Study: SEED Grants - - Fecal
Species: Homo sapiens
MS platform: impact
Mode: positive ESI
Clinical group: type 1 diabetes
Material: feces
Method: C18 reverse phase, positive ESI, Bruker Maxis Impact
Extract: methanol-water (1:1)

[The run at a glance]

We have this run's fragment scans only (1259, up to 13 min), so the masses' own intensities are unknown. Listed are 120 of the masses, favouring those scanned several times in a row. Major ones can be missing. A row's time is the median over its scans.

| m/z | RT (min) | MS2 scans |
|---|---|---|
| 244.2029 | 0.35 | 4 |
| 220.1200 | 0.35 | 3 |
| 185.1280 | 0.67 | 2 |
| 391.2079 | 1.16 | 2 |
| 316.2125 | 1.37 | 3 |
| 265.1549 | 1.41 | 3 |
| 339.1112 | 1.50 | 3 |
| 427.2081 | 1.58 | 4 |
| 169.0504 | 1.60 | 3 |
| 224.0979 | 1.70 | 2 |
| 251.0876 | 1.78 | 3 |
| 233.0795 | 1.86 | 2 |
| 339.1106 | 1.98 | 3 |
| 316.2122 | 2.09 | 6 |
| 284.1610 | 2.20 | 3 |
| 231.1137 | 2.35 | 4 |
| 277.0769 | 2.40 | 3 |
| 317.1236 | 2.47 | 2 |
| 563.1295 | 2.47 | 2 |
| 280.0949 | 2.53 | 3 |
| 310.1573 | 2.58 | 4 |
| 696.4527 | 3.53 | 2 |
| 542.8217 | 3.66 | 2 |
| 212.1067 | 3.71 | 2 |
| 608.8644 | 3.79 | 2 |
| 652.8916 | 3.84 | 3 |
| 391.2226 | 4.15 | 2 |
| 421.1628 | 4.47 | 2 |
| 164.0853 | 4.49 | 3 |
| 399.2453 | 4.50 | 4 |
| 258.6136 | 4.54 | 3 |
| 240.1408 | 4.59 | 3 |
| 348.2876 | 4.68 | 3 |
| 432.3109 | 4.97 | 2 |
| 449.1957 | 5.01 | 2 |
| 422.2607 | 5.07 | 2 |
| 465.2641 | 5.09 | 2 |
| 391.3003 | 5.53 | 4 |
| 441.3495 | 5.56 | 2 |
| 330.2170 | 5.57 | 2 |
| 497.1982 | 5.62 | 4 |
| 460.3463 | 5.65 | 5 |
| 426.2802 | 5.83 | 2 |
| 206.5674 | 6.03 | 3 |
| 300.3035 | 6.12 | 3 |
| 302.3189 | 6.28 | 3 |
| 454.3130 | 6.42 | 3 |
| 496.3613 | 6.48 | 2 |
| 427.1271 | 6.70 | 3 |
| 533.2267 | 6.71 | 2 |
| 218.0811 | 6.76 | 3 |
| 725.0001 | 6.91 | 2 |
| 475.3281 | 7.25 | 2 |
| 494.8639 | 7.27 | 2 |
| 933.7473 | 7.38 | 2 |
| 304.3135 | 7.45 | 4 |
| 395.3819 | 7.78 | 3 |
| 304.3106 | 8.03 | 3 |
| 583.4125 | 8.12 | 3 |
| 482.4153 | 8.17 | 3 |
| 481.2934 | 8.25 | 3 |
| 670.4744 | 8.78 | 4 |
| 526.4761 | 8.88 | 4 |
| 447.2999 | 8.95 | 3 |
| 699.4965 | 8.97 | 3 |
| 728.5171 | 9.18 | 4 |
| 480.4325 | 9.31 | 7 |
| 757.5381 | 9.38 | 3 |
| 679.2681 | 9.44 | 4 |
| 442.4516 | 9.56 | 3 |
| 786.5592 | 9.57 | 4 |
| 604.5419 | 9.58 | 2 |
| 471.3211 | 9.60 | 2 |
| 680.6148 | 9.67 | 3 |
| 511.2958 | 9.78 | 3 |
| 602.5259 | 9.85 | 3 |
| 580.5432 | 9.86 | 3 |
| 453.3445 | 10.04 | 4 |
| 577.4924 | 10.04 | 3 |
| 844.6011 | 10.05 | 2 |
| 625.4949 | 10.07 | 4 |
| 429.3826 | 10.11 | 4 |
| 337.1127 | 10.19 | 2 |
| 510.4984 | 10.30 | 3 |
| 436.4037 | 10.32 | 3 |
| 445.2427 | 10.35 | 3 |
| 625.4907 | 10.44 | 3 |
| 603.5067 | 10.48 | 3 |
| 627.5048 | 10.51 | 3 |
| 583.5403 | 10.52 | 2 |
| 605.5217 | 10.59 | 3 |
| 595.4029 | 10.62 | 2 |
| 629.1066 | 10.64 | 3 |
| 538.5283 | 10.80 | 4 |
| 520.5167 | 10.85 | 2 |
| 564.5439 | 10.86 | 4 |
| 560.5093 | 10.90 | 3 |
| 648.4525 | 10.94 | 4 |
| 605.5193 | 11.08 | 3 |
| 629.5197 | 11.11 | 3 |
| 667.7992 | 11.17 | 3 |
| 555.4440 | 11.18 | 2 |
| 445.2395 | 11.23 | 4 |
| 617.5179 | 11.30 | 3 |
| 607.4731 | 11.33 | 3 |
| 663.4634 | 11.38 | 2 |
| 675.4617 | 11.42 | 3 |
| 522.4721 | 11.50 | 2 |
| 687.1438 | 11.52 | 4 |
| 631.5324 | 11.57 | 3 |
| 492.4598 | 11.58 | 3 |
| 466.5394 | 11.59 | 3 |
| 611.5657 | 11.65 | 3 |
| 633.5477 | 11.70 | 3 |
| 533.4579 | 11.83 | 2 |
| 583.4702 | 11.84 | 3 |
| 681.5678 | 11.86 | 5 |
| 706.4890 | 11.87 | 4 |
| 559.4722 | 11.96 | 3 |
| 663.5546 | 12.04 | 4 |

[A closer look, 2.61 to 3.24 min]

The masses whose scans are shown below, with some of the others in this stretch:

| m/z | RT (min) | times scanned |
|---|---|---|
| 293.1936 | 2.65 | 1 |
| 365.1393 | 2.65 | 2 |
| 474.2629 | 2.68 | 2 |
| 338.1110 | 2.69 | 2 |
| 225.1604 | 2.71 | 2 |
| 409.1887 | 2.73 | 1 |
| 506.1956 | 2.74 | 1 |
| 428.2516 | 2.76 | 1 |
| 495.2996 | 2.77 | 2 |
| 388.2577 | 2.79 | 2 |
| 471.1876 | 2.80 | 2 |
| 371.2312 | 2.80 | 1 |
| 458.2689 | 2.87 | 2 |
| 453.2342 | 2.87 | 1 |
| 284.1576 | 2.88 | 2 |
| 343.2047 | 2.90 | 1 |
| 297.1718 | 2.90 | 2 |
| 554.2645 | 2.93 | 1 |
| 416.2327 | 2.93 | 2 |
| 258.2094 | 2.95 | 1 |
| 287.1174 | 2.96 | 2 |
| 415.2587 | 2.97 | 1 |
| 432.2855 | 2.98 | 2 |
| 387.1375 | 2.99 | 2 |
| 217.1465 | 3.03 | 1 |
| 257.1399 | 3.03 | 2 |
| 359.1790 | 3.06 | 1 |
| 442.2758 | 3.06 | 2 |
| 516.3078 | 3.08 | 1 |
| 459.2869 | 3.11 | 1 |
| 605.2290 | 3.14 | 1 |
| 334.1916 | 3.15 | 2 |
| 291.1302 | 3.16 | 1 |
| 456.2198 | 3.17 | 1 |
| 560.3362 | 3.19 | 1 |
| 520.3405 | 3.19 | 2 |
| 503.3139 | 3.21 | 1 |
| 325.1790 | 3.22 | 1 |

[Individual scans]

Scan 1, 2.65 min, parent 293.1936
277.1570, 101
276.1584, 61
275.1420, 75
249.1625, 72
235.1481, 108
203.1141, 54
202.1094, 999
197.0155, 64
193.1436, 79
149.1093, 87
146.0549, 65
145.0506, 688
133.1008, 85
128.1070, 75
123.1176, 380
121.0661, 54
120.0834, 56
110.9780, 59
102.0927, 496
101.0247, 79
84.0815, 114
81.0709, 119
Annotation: Small ions: 123.1176 C9H15+, 84.0815 C5H10N+, 81.0709 C6H9+. Formula: undetermined. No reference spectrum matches.

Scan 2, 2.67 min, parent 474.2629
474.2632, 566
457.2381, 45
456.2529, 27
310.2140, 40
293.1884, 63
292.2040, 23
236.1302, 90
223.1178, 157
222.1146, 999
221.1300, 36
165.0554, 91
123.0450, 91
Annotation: Assigned ions: 457.2381 C25H33N2O6+, 236.1302 C13H18NO3+, 222.1146 C12H16NO3+, 165.0554 C9H9O3+, 123.0450 C7H7O2+. [M+H]+ of C25H35N3O6, probably Di-dihydrocaffeoyl spermidine, O=C(CCc1ccc(O)c(O)c1)NCCCCNCCCNC(=O)CCc1ccc(O)c(O)c1. Estimated probability 0.80. Class: Phenols.
Chance of each structure for C25H35N3O6 [M+H]+: Di-dihydrocaffeoyl spermidine, O=C(CCc1ccc(O)c(O)c1)NCCCCNCCCNC(=O)CCc1ccc(O)c(O)c1 80%; NCCCCN(CCCNC(=O)CCc1ccc(O)c(O)c1)C(=O)CCc1ccc(O)c(O)c1 6%; NCCCNCCCCN(C(=O)CCc1ccc(O)c(O)c1)C(=O)CCc1ccc(O)c(O)c1 3%; NCCCN(CCCCNC(=O)CCc1ccc(O)c(O)c1)C(=O)CCc1ccc(O)c(O)c1 3%; not listed 8%

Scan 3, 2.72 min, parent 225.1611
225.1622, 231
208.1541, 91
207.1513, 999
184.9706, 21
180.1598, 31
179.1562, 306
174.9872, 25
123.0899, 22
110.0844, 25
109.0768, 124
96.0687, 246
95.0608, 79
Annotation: Losses from the precursor: H2O to 207.1513, CH2O2 to 179.1562. Fragment formulas: 207.1513 C12H19N2O+, 179.1562 C11H19N2+. Tentatively 8-(1-methylimidazol-2-yl)octanoic acid, Cn1ccnc1CCCCCCCC(=O)O (C12H20N2O2, [M+H]+). Estimated probability 0.50. Class: Fatty Acyls.
Chance of each structure for C12H20N2O2 [M+H]+: 8-(1-methylimidazol-2-yl)octanoic acid, Cn1ccnc1CCCCCCCC(=O)O 50%; not listed 50%

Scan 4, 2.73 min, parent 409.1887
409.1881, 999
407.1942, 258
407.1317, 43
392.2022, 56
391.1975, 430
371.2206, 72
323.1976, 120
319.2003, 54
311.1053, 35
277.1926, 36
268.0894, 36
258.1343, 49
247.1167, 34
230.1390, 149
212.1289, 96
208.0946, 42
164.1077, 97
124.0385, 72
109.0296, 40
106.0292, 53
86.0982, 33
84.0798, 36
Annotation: Small ions: 86.0982 C5H12N+, 84.0798 C5H10N+. Formula: undetermined. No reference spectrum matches.

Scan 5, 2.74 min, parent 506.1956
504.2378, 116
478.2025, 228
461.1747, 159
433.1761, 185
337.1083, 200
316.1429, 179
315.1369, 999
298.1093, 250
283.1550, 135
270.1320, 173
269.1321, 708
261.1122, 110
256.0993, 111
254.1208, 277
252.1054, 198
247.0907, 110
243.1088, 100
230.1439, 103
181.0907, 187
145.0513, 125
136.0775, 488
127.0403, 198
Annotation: Fragments: 478.2025 C26H28N3O6+, 337.1083 C20H17O5+, 298.1093 C17H16NO4+, 254.1208 C16H16NO2+, 136.0775 C8H10NO+, 127.0403 C6H7O3+. Likely formula C27H27N3O7 ([M+H]+, ion C27H28N3O7+). Estimated probability 0.91. Class: Carboxylic acids and derivatives.
Chance of each structure for C27H27N3O7 [M+H]+: NC1Cc2ccc(O)c(c2)Oc2ccc(cc2)CC(C(=O)O)NC(=O)C(Cc2ccc(O)cc2)NC1=O (in silico) 14%; NC1Cc2ccc(cc2)Oc2cc(ccc2O)CC(C(=O)O)N=C(O)C(Cc2ccc(O)cc2)N=C1O (in silico) 3%; not listed 83%

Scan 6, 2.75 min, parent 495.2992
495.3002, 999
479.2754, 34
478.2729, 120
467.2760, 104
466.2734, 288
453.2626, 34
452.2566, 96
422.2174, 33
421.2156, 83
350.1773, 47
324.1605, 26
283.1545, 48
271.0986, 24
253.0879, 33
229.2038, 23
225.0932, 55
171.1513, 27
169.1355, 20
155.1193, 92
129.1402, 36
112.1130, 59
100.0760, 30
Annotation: Losses from the precursor: NH3 to 478.2729. Likely formula C28H38N4O4 ([M+H]+, ion C28H39N4O4+). Estimated probability 0.72. Class: Macrolactams. This scan alone may not settle the call.
Chance of each structure for C28H38N4O4 [M+H]+: O=C1CC2NCCCNCCCCN(CCCN1)C(=O)CCc1ccc(O)c(c1)Oc1ccc2cc1 (in silico) 12%; not listed 88%

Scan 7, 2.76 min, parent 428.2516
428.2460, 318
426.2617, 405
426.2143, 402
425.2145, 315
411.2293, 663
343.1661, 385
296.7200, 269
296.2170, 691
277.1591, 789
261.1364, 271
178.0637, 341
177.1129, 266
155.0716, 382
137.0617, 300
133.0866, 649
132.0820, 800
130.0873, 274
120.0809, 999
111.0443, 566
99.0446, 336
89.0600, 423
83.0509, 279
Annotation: The ion is C18H38NO10+. This scan alone may not settle the call. Estimated probability 0.93.

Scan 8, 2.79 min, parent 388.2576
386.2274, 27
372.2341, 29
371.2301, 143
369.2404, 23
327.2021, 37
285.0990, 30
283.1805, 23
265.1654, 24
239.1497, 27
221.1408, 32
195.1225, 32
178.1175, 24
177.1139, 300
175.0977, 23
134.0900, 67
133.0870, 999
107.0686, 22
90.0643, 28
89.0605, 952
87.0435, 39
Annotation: Assigned product ions: 177.1139 C8H17O4+, 133.0870 C6H13O3+, 89.0605 C4H9O2+. [M+NH4]+ of C16H34O9: Octaethylene glycol, OCCOCCOCCOCCOCCOCCOCCOCCO. Estimated probability 0.92. Class: Organooxygen compounds.
Chance of each structure for C16H34O9 [M+NH4]+: Octaethylene glycol, OCCOCCOCCOCCOCCOCCOCCOCCO 92%; not listed 8%

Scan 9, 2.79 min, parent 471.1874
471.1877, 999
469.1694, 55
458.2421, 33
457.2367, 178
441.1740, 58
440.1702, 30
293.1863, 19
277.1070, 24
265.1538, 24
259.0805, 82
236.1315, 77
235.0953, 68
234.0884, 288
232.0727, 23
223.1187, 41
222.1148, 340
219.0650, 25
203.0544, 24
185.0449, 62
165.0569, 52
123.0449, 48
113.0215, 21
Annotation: Losses from the precursor: CH2O to 441.1740. The ion is C20H32NaO11+. This scan alone may not settle the call.

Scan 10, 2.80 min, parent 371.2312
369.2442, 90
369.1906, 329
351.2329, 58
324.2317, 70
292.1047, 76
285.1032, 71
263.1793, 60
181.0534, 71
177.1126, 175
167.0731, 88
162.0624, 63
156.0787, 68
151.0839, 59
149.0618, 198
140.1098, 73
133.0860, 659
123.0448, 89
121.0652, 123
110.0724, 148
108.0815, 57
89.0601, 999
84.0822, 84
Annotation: Appears at about the same time as scan 8, and together they fit one molecule, C16H34O9, as [M+NH4]+ there and [M+H]+ here. Tentatively Octaethylene glycol, OCCOCCOCCOCCOCCOCCOCCOCCO (C16H34O9, [M+H]+). This scan alone may not settle the call. Estimated probability 0.64.
Chance of each structure for C16H34O9 [M+H]+: Octaethylene glycol, OCCOCCOCCOCCOCCOCCOCCOCCO 64%; not listed 36%

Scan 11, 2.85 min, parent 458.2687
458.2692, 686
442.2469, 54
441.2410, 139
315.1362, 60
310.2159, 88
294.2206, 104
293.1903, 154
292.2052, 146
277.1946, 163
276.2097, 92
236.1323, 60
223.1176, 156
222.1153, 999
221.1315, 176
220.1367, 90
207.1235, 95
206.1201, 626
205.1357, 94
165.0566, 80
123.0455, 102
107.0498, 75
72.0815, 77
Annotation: Peaks explained: 293.1903 C21H25O+, 206.1201 C12H16NO2+. Likely formula C25H35N3O5 ([M+H]+, ion C25H36N3O5+). Estimated probability 0.95. Class: Phenols.

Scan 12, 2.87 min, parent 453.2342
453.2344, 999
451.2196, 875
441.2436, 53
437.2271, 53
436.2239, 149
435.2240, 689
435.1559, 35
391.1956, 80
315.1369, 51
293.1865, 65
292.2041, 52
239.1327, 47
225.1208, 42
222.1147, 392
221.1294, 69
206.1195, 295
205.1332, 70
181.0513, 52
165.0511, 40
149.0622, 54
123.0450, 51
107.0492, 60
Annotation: Losses from the precursor: H2O to 435.2240. Candidate ion formulas, none certain: C26H33N2O5+ 0.13. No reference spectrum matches.

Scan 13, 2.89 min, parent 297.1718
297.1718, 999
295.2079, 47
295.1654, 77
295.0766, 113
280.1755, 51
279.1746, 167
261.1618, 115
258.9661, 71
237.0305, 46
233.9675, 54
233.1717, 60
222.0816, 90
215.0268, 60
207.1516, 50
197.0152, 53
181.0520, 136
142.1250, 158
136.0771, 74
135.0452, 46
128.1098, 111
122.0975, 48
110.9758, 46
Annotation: Small ions: 122.0975 C8H12N+. Formula: undetermined. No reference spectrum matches.

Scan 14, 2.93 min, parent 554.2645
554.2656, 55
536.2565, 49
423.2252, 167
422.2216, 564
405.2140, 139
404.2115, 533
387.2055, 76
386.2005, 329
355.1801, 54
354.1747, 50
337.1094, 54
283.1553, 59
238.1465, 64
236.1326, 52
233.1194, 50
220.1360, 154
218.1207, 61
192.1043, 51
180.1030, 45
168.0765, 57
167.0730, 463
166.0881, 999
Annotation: Losses from the precursor: C5H8O4 to 422.2216. Candidate ion formulas, none certain: C33H36N3O5+ 0.09. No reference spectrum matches.

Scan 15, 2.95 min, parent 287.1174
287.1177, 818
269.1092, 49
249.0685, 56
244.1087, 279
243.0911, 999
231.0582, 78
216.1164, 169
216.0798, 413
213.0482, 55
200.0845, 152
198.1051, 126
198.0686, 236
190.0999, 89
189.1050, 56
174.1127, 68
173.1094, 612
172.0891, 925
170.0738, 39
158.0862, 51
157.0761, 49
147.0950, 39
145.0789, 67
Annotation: Assigned product ions: 244.1087 C13H14N3O2+, 173.1094 C11H13N2+. The ion is C14H15N4O3+. Estimated probability 1.00. Class: Pteridines and derivatives.

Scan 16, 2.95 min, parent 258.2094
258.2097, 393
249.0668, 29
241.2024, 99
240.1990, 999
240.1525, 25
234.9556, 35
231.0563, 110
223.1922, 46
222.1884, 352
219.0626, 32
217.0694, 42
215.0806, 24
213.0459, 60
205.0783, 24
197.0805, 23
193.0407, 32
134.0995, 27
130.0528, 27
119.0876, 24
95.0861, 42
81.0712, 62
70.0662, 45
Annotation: Fragment formulas: 240.1990 C14H26NO2+, 222.1884 C14H24NO+. Likely formula C14H27NO3 ([M+H]+, ion C14H28NO3+). Estimated probability 0.90.

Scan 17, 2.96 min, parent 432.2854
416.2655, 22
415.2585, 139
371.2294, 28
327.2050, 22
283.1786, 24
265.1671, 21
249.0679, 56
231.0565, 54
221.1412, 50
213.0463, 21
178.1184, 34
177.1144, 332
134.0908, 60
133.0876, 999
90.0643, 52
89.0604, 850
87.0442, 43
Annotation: Fragment formulas: 415.2585 C18H39O10+, 133.0876 C6H13O3+, 89.0604 C4H9O2+, 87.0442 C4H7O2+. The ion is C18H42NO10+. Estimated probability 1.00. Class: Organooxygen compounds.

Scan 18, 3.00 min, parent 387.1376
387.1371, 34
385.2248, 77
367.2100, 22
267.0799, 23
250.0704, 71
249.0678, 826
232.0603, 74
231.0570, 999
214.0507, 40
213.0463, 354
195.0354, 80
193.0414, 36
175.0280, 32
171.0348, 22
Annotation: Reads as metal adduct ion. Estimated probability 0.60.

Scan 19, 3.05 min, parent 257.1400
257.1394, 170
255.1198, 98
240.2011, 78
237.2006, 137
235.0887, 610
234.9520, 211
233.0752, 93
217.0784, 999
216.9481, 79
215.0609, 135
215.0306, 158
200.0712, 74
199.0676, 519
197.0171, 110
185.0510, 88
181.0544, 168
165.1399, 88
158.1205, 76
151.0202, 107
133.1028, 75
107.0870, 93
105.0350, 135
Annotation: Small ions: 165.1399 C10H17N2+, 107.0870 C8H11+. Formula: undetermined. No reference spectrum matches.

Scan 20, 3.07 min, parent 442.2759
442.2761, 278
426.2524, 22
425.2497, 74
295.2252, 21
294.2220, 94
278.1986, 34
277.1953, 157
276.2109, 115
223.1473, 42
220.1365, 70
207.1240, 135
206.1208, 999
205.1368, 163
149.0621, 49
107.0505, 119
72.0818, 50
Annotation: Assigned product ions: 294.2220 C21H28N+, 277.1953 C21H25+, 107.0505 C7H7O+. Likely formula C25H35N3O4 ([M+H]+, ion C25H36N3O4+). Much of the strong signal is not assigned to this ion.

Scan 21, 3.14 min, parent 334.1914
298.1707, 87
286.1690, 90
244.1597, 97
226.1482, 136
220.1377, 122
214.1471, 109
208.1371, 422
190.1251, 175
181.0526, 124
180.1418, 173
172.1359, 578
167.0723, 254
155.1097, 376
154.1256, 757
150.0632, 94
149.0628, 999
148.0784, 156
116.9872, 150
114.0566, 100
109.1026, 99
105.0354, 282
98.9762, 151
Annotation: Losses from the precursor: C6H10O5 to 172.1359, C6H12O6 to 154.1256. Small ions: 114.0566 C5H8NO2+, 109.1026 C8H13+. Formula: undetermined. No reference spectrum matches.

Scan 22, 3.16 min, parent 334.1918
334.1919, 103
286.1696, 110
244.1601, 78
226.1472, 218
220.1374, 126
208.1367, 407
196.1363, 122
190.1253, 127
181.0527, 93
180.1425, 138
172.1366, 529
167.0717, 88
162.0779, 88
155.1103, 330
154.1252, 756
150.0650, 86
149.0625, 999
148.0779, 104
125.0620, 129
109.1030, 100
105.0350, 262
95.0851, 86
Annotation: Losses from the precursor: C6H10O5 to 172.1366. Small ions: 109.1030 C8H13+. Formula: undetermined. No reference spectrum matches.

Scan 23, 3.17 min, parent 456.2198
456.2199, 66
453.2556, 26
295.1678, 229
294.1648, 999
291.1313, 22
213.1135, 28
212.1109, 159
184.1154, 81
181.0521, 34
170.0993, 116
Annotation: Losses from the precursor: C6H10O5 to 294.1648. Candidate ion formulas, none certain: C26H34NO4S+ 0.12. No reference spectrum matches.

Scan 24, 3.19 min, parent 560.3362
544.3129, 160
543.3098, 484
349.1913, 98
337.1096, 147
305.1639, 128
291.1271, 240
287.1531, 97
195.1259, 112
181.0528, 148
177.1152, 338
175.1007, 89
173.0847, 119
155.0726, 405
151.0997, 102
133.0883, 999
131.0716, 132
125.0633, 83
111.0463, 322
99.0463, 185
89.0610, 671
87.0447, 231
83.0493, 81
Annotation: Assigned ions: 131.0716 C6H11O3+, 89.0610 C4H9O2+, 87.0447 C4H7O2+. The ion is C24H50NO13+. Estimated probability 0.99.

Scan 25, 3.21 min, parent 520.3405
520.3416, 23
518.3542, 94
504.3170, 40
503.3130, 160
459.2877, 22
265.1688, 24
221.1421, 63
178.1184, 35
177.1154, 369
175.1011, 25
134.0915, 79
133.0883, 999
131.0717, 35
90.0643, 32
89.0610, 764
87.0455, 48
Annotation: Fragment formulas: 503.3130 C22H47O12+, 89.0610 C4H9O2+. The ion is C22H50NO12+. Estimated probability 0.97. Class: Organooxygen compounds.

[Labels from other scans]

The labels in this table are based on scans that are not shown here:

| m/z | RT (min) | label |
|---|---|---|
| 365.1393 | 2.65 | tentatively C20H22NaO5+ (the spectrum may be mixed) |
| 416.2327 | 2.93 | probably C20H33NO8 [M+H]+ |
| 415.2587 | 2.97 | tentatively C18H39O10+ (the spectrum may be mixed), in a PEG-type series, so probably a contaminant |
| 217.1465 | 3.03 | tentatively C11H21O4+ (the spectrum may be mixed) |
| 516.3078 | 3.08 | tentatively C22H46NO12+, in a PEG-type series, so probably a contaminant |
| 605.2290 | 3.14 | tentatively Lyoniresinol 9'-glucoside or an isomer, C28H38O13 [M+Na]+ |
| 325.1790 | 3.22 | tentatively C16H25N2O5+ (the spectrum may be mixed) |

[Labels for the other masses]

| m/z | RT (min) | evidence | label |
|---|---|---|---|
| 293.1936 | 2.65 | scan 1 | unknown |
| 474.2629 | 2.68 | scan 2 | likely Di-dihydrocaffeoyl spermidine, C25H35N3O6 [M+H]+ |
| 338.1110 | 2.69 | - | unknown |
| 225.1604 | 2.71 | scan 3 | tentatively 8-(1-methylimidazol-2-yl)octanoic acid, C12H20N2O2 [M+H]+ |
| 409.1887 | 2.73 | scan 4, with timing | probably [M+K]+ of the molecule that gives 388.2577 (Octaethylene glycol), usually a lab contaminant |
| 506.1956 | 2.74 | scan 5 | probably C27H27N3O7 [M+H]+ |
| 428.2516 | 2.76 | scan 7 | probably C18H38NO10+ |
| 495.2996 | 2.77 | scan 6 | probably C28H38N4O4 [M+H]+ |
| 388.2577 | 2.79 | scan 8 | Octaethylene glycol, C16H34O9 [M+NH4]+, usually a lab contaminant |
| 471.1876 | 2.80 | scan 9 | probably C20H32NaO11+ |
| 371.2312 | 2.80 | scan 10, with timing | probably [M+H]+ of the molecule that gives 388.2577 (Octaethylene glycol), usually a lab contaminant |
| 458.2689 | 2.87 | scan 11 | probably C25H35N3O5 [M+H]+ |
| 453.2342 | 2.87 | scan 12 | unknown |
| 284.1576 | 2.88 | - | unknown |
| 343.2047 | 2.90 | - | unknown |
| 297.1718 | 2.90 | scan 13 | unknown |
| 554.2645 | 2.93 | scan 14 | unknown |
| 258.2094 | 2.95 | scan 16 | probably C14H27NO3 [M+H]+ |
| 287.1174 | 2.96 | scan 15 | C14H15N4O3+ |
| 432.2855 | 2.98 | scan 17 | C18H42NO10+ |
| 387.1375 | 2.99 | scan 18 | probably a metal adduct ion |
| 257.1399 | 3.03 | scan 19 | unknown |
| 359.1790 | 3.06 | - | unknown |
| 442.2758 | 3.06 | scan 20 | probably C25H35N3O4 [M+H]+ (the spectrum may be mixed) |
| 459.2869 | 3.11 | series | likely a PEG-type polymer or detergent, in a series with steps of C2H4O |
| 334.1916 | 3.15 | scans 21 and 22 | unknown |
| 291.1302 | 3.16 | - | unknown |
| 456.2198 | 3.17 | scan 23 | unknown |
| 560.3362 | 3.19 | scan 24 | C24H50NO13+, in a PEG-type series, so probably a contaminant |
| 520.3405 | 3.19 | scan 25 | C22H50NO12+, in a PEG-type series, so probably a contaminant |
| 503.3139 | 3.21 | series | likely a PEG-type polymer or detergent, in a series with steps of C2H4O |

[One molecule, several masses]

- At 2.79 min, 3 masses probably come from one molecule, Octaethylene glycol (C16H34O9), usually a lab contaminant: 388.2577 [M+NH4]+, 371.2312 [M+H]+ and 409.1887 [M+K]+.